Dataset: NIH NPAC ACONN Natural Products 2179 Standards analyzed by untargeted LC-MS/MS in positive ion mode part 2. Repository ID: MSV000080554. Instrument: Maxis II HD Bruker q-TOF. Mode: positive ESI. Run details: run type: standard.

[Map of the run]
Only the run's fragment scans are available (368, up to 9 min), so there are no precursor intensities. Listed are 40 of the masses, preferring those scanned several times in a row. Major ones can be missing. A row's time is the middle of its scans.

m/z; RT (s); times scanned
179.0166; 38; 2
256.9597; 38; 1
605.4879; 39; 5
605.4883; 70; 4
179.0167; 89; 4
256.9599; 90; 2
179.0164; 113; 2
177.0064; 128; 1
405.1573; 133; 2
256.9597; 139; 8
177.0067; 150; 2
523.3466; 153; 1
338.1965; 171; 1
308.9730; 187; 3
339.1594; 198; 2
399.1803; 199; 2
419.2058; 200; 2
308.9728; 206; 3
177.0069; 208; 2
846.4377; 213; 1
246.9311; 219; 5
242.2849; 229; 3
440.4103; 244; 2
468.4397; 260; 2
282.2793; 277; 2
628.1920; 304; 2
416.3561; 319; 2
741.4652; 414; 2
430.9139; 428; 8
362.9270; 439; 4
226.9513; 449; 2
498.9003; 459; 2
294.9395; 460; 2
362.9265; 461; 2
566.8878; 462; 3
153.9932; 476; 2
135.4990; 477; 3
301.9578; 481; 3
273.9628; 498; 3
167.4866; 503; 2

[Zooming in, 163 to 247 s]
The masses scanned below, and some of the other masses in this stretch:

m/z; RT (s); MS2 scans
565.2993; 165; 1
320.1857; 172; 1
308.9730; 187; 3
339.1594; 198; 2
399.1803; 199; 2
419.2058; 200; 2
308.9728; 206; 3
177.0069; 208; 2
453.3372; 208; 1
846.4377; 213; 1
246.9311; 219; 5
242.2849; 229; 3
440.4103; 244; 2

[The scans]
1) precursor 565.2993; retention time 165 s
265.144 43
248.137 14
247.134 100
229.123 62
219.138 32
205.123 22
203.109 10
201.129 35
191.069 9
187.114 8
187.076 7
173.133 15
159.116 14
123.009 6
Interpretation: Ion formula C30H45O10+; adduct and structure open. Likely class: Prenol lipids.

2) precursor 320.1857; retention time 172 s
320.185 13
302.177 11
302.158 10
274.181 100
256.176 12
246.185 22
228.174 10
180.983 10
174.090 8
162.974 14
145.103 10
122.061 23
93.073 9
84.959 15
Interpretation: Ion formula C18H26NO4+; adduct and structure open.

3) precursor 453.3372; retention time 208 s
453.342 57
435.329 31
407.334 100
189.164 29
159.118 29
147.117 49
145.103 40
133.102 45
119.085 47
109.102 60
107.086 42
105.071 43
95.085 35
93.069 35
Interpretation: Ion formula C30H45O3+; adduct and structure open.

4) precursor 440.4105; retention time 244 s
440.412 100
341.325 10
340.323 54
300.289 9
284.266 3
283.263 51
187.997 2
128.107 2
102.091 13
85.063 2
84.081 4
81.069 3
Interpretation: Likely formula C27H53NO3 ([M+H]+, ion C27H54NO3+).
Possible structures for C27H53NO3 [M+H]+ (probability):
  20% CCCCCCCCCCCCCCCC(=O)OCCN1C(C)(C)CC(O)CC1(C)C (in silico)
  80% other

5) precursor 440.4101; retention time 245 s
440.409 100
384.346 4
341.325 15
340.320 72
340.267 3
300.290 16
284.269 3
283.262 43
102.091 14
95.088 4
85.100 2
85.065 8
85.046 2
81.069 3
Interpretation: Likely formula C27H53NO3 ([M+H]+, ion C27H54NO3+).
Possible structures for C27H53NO3 [M+H]+ (probability):
  20% CCCCCCCCCCCCCCCC(=O)OCCN1C(C)(C)CC(O)CC1(C)C (in silico)
  80% other

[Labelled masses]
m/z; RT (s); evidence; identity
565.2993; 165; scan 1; C30H45O10+
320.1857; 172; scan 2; C18H26NO4+
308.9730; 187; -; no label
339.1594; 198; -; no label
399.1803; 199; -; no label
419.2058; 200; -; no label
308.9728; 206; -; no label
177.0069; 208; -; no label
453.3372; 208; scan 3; C30H45O3+
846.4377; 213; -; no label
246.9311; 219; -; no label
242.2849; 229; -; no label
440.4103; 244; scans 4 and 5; probably C27H53NO3 [M+H]+